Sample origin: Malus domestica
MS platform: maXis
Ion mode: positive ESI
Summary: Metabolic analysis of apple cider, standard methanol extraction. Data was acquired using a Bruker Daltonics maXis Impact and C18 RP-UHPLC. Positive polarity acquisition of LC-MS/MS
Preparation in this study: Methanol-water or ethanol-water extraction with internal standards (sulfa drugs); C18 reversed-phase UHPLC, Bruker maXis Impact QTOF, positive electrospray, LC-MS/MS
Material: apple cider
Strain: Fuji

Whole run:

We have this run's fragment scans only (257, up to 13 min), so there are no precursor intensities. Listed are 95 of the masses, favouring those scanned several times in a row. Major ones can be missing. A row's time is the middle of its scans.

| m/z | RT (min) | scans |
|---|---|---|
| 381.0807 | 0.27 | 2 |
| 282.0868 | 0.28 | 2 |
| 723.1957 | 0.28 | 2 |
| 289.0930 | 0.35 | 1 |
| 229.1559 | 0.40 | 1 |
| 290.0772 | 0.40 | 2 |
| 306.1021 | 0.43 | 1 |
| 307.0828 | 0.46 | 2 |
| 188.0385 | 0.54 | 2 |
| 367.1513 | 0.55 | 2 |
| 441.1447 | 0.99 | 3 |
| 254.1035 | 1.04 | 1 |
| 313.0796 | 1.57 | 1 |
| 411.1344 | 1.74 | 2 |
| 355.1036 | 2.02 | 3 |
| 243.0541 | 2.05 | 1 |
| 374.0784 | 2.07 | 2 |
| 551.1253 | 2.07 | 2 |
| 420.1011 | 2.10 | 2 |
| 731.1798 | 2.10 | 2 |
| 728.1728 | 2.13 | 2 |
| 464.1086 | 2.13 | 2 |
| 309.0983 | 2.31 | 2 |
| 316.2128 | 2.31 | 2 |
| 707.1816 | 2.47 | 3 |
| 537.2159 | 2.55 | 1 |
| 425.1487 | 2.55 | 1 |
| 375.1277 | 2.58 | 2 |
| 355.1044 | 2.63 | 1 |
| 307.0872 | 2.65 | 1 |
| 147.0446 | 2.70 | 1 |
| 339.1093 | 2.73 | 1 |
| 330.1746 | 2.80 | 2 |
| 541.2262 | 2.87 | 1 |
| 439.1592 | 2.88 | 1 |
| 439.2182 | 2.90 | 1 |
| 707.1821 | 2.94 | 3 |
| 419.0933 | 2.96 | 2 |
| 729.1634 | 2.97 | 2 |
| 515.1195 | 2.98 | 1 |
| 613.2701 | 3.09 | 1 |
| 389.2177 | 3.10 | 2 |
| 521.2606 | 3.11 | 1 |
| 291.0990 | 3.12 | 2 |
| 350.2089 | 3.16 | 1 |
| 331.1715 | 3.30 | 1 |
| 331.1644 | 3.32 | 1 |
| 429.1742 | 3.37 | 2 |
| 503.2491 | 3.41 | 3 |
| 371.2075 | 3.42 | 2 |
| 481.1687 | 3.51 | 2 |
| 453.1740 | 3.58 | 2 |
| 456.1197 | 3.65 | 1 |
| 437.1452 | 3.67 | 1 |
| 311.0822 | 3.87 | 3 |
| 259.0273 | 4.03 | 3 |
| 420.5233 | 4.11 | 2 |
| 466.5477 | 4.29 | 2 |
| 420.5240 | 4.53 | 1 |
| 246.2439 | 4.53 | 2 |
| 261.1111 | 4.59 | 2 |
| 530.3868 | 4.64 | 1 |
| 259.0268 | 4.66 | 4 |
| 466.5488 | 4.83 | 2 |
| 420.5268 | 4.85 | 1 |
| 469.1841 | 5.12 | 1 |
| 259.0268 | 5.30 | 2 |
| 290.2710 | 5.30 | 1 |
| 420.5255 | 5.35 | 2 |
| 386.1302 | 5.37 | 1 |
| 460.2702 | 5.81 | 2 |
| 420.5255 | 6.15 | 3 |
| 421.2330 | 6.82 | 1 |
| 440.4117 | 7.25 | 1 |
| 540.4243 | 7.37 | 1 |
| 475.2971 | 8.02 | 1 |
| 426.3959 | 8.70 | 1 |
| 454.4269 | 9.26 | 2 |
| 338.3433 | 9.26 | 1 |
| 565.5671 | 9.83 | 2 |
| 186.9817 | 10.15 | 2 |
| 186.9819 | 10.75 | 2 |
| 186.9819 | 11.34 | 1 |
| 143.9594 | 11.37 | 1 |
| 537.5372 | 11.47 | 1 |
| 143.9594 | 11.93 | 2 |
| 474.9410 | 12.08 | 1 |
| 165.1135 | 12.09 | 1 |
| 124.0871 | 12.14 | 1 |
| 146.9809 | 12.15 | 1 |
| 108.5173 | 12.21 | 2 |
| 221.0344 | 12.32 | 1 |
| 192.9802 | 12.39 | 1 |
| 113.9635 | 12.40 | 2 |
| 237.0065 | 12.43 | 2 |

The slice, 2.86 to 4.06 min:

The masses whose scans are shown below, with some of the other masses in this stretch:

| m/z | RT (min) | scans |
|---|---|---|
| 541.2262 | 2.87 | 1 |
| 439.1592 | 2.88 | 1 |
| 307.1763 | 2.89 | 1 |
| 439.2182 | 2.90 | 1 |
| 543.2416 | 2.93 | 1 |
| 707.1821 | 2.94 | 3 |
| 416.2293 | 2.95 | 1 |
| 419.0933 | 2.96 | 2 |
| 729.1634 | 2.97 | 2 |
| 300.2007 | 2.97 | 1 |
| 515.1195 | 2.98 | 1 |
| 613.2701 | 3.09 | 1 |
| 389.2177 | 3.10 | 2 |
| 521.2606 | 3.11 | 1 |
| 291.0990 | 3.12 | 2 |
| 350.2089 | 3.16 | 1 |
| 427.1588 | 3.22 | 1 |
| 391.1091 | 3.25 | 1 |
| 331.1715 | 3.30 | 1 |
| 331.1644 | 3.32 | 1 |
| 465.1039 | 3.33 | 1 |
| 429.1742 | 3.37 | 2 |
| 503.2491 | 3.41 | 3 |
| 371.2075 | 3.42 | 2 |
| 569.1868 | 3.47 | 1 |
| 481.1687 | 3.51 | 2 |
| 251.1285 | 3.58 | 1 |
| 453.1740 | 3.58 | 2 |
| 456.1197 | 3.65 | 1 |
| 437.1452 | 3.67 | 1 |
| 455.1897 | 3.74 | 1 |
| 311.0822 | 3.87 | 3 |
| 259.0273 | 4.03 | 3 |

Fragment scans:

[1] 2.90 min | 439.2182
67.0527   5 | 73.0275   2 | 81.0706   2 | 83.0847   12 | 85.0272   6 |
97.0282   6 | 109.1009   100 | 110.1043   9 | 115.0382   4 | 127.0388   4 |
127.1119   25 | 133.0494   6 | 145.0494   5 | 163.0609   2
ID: Ion C19H35O11+, likely [M+H]+ of C19H34O11; structure open. Likely class: Fatty Acyls.
Peak formulas, by exact mass: 145.0494 = C6H9O4+; 133.0494 = C5H9O4+; 127.1119 = C8H15O+; 127.0388 = C6H7O3+; 109.1009 = C8H13+; 97.0282 = C5H5O2+; 83.0847 = C6H11+

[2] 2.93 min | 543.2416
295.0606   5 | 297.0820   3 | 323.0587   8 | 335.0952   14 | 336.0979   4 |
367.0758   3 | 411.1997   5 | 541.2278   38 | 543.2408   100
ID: Ion C24H40NaO12+, likely [M+Na]+ of C24H40O12; structure open.

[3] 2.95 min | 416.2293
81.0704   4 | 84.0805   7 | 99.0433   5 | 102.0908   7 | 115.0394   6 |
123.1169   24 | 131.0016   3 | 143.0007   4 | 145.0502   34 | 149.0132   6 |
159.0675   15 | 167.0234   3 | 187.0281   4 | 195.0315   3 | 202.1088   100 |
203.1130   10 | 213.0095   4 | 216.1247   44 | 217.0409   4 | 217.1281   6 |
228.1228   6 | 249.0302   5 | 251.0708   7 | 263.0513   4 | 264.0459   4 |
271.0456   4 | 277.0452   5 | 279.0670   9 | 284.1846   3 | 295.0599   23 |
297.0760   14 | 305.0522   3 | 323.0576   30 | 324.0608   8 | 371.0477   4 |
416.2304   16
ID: Ion C20H34NO8+, likely [M+H]+ of C20H33NO8; structure open.
Peak formulas, by exact mass: 416.2304 = C20H34NO8+ precursor; 228.1228 = C11H18NO4+; 216.1247 = C10H18NO4+; 202.1088 = C9H16NO4+; 145.0502 = C6H9O4+; 123.1169 = C9H15+; 115.0394 = C5H7O3+; 102.0908 = C5H12NO+; 99.0433 = C5H7O2+; 84.0805 = C5H10N+
Structure candidates for C20H33NO8 [M+H]+, most likely first: 0.21 COC(=O)CCC(=O)OC1CC(C)(C)N(CCOC(=O)CCC(=O)O)C(C)(C)C1 (in silico); 0.79 other

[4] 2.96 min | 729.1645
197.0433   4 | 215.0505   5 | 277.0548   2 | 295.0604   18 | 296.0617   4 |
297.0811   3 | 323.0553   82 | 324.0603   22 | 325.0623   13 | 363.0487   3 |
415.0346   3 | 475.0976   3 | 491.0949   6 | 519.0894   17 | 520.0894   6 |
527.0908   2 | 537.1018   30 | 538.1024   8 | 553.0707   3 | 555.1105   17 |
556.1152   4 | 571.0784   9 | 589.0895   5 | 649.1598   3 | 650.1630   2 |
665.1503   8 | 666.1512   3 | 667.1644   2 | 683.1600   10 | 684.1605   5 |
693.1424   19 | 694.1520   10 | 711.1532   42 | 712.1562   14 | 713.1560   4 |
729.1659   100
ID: Best ion formula, uncertain: C32H34NaO18+.
Peak formulas, by exact mass: 729.1659 = C32H34NaO18+ precursor; 711.1532 = C32H32NaO17+ (loss of H2O); 683.1600 = C31H32NaO16+ (loss of CH2O2); 665.1503 = C31H30NaO15+ (loss of CH2O2 + H2O); 571.0784 = C26H19O15+; 519.0894 = C25H20NaO11+; 197.0433 = C7H10NaO5+
Structure candidates for C32H34O18 [M+Na]+, most likely first: 0.14 O=C(OC1CC(O)(C(=O)O)CC(O)C1O)C1=Cc2cc(O)c(O)cc2C(c2ccc(O)c(O)c2)C1C(=O)OC1CC(O)(C(=O)O)CC(O)C1O; 0.07 O=C(C=Cc1cc(O)c2c(c1)C(C(=O)OC1CC(O)(C(=O)O)CC(O)C1O)C(c1ccc(O)c(O)c1)O2)OC1CC(O)(C(=O)O)CC(O)C1O; 0.05 O=C(C=Cc1cc(O)c2c(c1)C(c1ccc(O)c(O)c1)C(C(=O)OC1CC(O)(C(=O)O)CC(O)C1O)O2)OC1CC(O)(C(=O)O)CC(O)C1O; 0.04 O=C(C=Cc1cc(O)c(O)c(-c2cc(C=CC(=O)OC3CC(O)(C(=O)O)CC(O)C3O)cc(O)c2O)c1)OC1CC(O)(C(=O)O)CC(O)C1O; 0.03 O=C(C=Cc1ccc(O)c2c1C(C(=O)OC1CC(O)(C(=O)O)CC(O)C1O)C(c1ccc(O)c(O)c1)O2)OC1CC(O)(C(=O)O)CC(O)C1O; 0.67 other

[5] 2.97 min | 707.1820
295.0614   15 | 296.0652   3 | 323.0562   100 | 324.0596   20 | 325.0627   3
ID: Best ion formula, uncertain: C32H35O18+.
Peak formulas, by exact mass: 323.0562 = C18H11O6+; 295.0614 = C17H11O5+

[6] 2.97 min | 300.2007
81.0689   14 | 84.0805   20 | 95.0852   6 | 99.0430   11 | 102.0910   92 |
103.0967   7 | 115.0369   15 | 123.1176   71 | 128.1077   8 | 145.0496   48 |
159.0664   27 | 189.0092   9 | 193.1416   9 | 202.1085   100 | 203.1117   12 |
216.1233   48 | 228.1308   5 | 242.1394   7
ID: Probably not a sample metabolite as such: magnesium adduct ion, MgC12H31NO4Na+.

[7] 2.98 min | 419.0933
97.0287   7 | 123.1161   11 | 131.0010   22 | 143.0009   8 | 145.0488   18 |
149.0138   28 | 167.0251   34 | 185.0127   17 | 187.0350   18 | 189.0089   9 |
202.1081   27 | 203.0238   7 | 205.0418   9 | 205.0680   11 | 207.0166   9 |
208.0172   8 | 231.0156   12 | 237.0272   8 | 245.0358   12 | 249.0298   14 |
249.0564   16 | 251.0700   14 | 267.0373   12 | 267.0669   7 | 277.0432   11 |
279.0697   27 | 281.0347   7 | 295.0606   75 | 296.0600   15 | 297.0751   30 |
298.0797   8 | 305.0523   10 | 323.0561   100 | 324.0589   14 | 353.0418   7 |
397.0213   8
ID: Likely metal adduct ion.

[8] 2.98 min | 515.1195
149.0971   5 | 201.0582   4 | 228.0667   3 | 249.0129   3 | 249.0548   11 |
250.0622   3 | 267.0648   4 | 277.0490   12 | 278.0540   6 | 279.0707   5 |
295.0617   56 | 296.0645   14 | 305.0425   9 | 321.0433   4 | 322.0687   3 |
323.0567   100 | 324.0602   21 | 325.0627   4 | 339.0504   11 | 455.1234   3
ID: Ion C25H23O12+, likely [M+H]+ of C25H22O12; structure open.
Peak formulas, by exact mass: 339.0504 = C18H11O7+; 323.0567 = C18H11O6+; 295.0617 = C17H11O5+; 279.0707 = C10H15O9+; 277.0490 = C17H9O4+; 249.0548 = C16H9O3+; 149.0971 = C10H13O+

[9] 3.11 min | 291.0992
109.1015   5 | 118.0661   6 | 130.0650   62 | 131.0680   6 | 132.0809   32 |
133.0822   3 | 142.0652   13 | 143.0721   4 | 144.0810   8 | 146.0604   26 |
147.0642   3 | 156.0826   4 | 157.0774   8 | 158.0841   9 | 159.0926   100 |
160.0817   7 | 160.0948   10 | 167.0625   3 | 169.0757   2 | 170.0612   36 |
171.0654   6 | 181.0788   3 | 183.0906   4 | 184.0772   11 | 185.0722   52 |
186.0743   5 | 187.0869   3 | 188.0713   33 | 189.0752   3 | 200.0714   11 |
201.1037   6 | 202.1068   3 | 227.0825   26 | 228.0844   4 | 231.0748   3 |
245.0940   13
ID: Tentatively Malonyltryptophan, O=C(O)CC(=O)NC(Cc1c[nH]c2ccccc12)C(=O)O (C14H14N2O5, [M+H]+). Likely class: Carboxylic acids and derivatives.
Peak formulas, by exact mass: 245.0940 = C13H13N2O3+ (loss of CH2O2); 227.0825 = C13H11N2O2+ (loss of CH2O2 + H2O); 201.1037 = C12H13N2O+ (loss of C2H2O4); 200.0714 = C12H10NO2+ (loss of C2H5NO3); 188.0713 = C11H10NO2+; 185.0722 = C11H9N2O+; 184.0772 = C12H10NO+; 170.0612 = C11H8NO+; 159.0926 = C10H11N2+; 157.0774 = C10H9N2+; 146.0604 = C9H8NO+; 144.0810 = C10H10N+; 142.0652 = C10H8N+; 132.0809 = C9H10N+; 130.0650 = C9H8N+; 118.0661 = C8H8N+
Structure candidates for C14H14N2O5 [M+H]+, most likely first: 0.67 Malonyltryptophan, O=C(O)CC(=O)NC(Cc1c[nH]c2ccccc12)C(=O)O; 0.33 other

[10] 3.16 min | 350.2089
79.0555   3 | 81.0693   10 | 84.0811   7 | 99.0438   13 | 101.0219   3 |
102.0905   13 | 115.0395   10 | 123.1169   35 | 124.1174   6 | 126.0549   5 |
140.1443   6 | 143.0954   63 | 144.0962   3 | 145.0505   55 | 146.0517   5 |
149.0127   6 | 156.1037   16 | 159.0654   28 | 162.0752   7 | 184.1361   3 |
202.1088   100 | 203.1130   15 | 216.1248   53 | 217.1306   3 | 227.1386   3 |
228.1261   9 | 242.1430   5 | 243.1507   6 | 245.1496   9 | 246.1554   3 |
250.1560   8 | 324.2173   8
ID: Ion C18H28N3O4+, likely [M+H]+ of C18H27N3O4; structure open. A better scan would help confirm this.
Peak formulas, by exact mass: 250.1560 = C13H20N3O2+; 245.1496 = C11H21N2O4+; 243.1507 = C15H19N2O+; 216.1248 = C10H18NO4+; 202.1088 = C9H16NO4+; 159.0654 = C7H11O4+; 156.1037 = C8H14NO2+; 145.0505 = C6H9O4+; 140.1443 = C9H18N+; 126.0549 = C6H8NO2+; 123.1169 = C9H15+; 115.0395 = C5H7O3+; 102.0905 = C5H12NO+; 99.0438 = C5H7O2+; 84.0811 = C5H10N+; 81.0693 = C6H9+

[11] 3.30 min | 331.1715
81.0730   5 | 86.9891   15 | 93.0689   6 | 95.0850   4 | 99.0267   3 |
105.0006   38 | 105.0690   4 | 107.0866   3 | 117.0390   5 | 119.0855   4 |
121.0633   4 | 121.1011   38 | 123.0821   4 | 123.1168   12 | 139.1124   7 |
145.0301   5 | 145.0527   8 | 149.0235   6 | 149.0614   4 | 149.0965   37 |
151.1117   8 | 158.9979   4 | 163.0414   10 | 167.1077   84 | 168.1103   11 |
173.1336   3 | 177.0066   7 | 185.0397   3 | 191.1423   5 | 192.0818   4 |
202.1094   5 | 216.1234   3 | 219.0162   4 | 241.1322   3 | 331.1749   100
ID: Best ion formula, uncertain: C14H28NaO7+. Another ion of the same compound would help confirm this.
Peak formulas, by exact mass: 331.1749 = C14H28NaO7+ precursor; 167.1077 = C10H15O2+; 151.1117 = C10H15O+; 149.0965 = C10H13O+; 149.0614 = C9H9O2+; 139.1124 = C9H15O+; 123.1168 = C9H15+; 123.0821 = C8H11O+; 121.1011 = C9H13+; 121.0633 = C6H10NaO+; 119.0855 = C9H11+; 107.0866 = C8H11+; 95.0850 = C7H11+

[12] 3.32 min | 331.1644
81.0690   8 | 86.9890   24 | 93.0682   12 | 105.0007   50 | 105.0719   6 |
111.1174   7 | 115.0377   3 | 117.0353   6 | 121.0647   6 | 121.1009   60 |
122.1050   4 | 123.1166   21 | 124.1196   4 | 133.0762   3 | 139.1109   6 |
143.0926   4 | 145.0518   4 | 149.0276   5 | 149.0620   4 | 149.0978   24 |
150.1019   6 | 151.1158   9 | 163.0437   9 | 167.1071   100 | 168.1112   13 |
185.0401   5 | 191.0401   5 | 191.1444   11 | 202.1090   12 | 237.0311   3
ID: Best ion formula, uncertain: C18H23N2O4+. The call may need more than this one scan.
Peak formulas, by exact mass: 202.1090 = C9H16NO4+; 191.1444 = C13H19O+; 167.1071 = C10H15O2+; 149.0978 = C10H13O+; 139.1109 = C9H15O+; 123.1166 = C9H15+; 121.1009 = C9H13+; 121.0647 = C8H9O+; 111.1174 = C8H15+; 81.0690 = C6H9+

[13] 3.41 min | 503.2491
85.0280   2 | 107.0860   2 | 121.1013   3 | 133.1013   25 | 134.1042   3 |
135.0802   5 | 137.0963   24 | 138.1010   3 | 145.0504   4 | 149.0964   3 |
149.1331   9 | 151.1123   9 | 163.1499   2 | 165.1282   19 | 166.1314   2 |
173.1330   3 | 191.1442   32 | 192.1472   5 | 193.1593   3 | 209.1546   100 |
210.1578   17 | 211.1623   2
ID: Tentatively CC1=C(C=CC(C)OC2OC(COC3OCC(O)C(O)C3O)C(O)C(O)C2O)C(C)(C)CC(=O)C1 or a related isomer (C24H38O11, [M+H]+). Likely class: Fatty Acyls.
Peak formulas, by exact mass: 209.1546 = C13H21O2+; 191.1442 = C13H19O+; 165.1282 = C11H17O+; 151.1123 = C10H15O+; 149.1331 = C11H17+; 137.0963 = C9H13O+; 135.0802 = C9H11O+; 133.1013 = C10H13+
Structure candidates for C24H38O11 [M+H]+, most likely first: 0.25 CC1=C(C=CC(C)OC2OC(COC3OCC(O)C(O)C3O)C(O)C(O)C2O)C(C)(C)CC(=O)C1; 0.07 CC1=CC(=O)CC(C)(C)C1C=CC(C)OC1OC(COC2OC(CO)C(O)C2O)C(O)C(O)C1O; 0.05 CC1=C(C=CC(C)OC2OC(CO)C(O)C(O)C2OC2OCC(O)(CO)C2O)C(C)(C)CC(=O)C1; 0.03 3-Oxo-alpha-ionol 9-[apiosyl-(1->6)-glucoside], CC1=CC(=O)CC(C)(C)C1C=CC(C)OC1OC(COC2OCC(O)(CO)C2O)C(O)C(O)C1O; 0.60 other

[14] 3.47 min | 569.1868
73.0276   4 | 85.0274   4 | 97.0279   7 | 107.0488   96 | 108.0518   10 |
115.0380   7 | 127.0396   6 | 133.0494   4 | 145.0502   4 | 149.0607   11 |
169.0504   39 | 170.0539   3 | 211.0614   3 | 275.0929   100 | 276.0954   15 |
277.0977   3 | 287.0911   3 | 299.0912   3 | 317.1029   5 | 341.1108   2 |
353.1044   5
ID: Ion C26H33O14+, likely [M+H]+ of C26H32O14; structure open. Likely class: Flavonoids.
Peak formulas, by exact mass: 317.1029 = C17H17O6+; 275.0929 = C15H15O5+; 169.0504 = C8H9O4+; 149.0607 = C9H9O2+; 133.0494 = C5H9O4+; 127.0396 = C6H7O3+; 115.0380 = C5H7O3+; 107.0488 = C7H7O+; 97.0279 = C5H5O2+

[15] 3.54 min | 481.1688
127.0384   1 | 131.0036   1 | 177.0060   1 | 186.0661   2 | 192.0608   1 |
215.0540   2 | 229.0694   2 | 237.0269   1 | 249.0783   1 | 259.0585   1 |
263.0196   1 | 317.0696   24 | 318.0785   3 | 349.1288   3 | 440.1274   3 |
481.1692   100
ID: The ion is C21H30NaO11+. A better scan would help confirm this.

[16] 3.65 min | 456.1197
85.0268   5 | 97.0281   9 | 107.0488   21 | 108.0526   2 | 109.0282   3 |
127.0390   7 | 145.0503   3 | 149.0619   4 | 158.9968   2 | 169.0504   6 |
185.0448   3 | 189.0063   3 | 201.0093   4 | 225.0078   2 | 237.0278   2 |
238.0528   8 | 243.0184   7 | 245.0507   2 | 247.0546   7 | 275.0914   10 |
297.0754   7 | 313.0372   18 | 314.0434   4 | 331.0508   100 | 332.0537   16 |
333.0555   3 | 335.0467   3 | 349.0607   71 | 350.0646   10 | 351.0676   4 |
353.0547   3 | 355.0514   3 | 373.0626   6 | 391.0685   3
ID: No formula scored well. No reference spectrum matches.

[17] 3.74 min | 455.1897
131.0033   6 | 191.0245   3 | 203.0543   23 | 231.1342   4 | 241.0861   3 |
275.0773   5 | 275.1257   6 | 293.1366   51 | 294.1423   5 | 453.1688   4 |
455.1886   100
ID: Ion C20H32NaO10+, likely [M+Na]+ of C20H32O10; structure open.
Peak formulas, by exact mass: 455.1886 = C20H32NaO10+ precursor; 293.1366 = C14H22NaO5+; 275.1257 = C14H20NaO4+; 275.0773 = C11H15O8+

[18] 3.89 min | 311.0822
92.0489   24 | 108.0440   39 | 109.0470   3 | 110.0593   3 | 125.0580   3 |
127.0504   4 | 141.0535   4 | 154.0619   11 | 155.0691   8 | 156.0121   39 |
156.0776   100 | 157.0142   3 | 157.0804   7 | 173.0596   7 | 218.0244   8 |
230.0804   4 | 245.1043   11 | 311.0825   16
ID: Likely Sulfadimethoxine, COc1cc(NS(=O)(=O)c2ccc(N)cc2)nc(OC)n1 (C12H14N4O4S, [M+H]+). Likely class: Benzene and substituted derivatives.
Peak formulas, by exact mass: 311.0825 = C12H15N4O4S+ precursor; 245.1043 = C12H13N4O2+ (loss of H2O2S); 218.0244 = C6H8N3O4S+ (*S(=O)(=O)Nc1cc(OC)nc(OC)n1); 156.0776 = C6H10N3O2+ (*Nc1cc(OC)nc(OC)n1); 156.0121 = C6H6NO2S+ (*S(=O)(=O)c1ccc(N)cc1); 154.0619 = C6H8N3O2+ (*Nc1cc(OC)nc(OC)n1); 108.0440 = C6H6NO+; 92.0489 = C6H6N+ (*c1ccc(N)cc1)
Structure candidates for C12H14N4O4S [M+H]+, most likely first: 0.79 Sulfadimethoxine, COc1cc(NS(=O)(=O)c2ccc(N)cc2)nc(OC)n1; 0.09 sulphamoprine, COc1cc(OC)nc(NS(=O)(=O)c2ccc(N)cc2)n1; 0.05 Sulfadoxine, COc1ncnc(NS(=O)(=O)c2ccc(N)cc2)c1OC; 0.07 other

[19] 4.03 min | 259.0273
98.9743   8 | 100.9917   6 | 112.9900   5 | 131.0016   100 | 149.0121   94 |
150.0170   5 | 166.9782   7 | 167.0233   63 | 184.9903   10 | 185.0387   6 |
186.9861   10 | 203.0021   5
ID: Likely metal adduct ion.

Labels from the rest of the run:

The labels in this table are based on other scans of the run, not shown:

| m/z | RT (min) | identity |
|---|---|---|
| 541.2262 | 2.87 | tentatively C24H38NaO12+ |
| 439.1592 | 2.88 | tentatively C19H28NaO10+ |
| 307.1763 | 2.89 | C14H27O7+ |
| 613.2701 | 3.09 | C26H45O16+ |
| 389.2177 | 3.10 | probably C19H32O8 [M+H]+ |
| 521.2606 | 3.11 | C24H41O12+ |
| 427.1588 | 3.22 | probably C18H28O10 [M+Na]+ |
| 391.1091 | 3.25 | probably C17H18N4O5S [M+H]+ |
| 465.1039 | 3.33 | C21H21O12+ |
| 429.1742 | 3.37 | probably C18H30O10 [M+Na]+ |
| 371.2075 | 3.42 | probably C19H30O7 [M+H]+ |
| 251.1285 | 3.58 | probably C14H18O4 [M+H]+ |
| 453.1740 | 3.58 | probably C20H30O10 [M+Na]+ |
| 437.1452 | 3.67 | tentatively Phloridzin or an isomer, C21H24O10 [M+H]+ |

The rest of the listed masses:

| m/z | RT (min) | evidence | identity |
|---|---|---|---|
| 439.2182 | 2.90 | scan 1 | probably C19H34O11 [M+H]+ |
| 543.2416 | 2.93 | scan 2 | probably C24H40O12 [M+Na]+ |
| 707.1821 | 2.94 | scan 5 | tentatively C32H35O18+ |
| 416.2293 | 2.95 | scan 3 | probably C20H33NO8 [M+H]+ |
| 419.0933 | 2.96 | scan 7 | probably a metal adduct ion |
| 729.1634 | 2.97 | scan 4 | tentatively C32H34NaO18+ |
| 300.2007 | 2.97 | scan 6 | probably a magnesium adduct ion |
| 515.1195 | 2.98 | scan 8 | probably C25H22O12 [M+H]+ |
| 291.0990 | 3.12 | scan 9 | tentatively Malonyltryptophan, C14H14N2O5 [M+H]+ |
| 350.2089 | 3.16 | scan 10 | probably C18H27N3O4 [M+H]+ |
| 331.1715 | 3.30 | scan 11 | tentatively C14H28NaO7+ |
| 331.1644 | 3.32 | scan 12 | tentatively C18H23N2O4+ |
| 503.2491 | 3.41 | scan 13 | tentatively CC1=C(C=CC(C)OC2OC(COC3OCC(O)C(O)C3O)C(O)C(O)C2O)C(C)(C)CC(=O)C1 or an isomer, C24H38O11 [M+H]+ |
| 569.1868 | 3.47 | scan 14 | probably C26H32O14 [M+H]+ |
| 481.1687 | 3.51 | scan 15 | probably C21H30NaO11+ |
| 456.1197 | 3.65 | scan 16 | unlabelled |
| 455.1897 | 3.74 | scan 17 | probably C20H32O10 [M+Na]+ |
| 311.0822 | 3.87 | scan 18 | likely Sulfadimethoxine, C12H14N4O4S [M+H]+, often an added standard |
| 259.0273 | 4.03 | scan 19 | probably a metal adduct ion |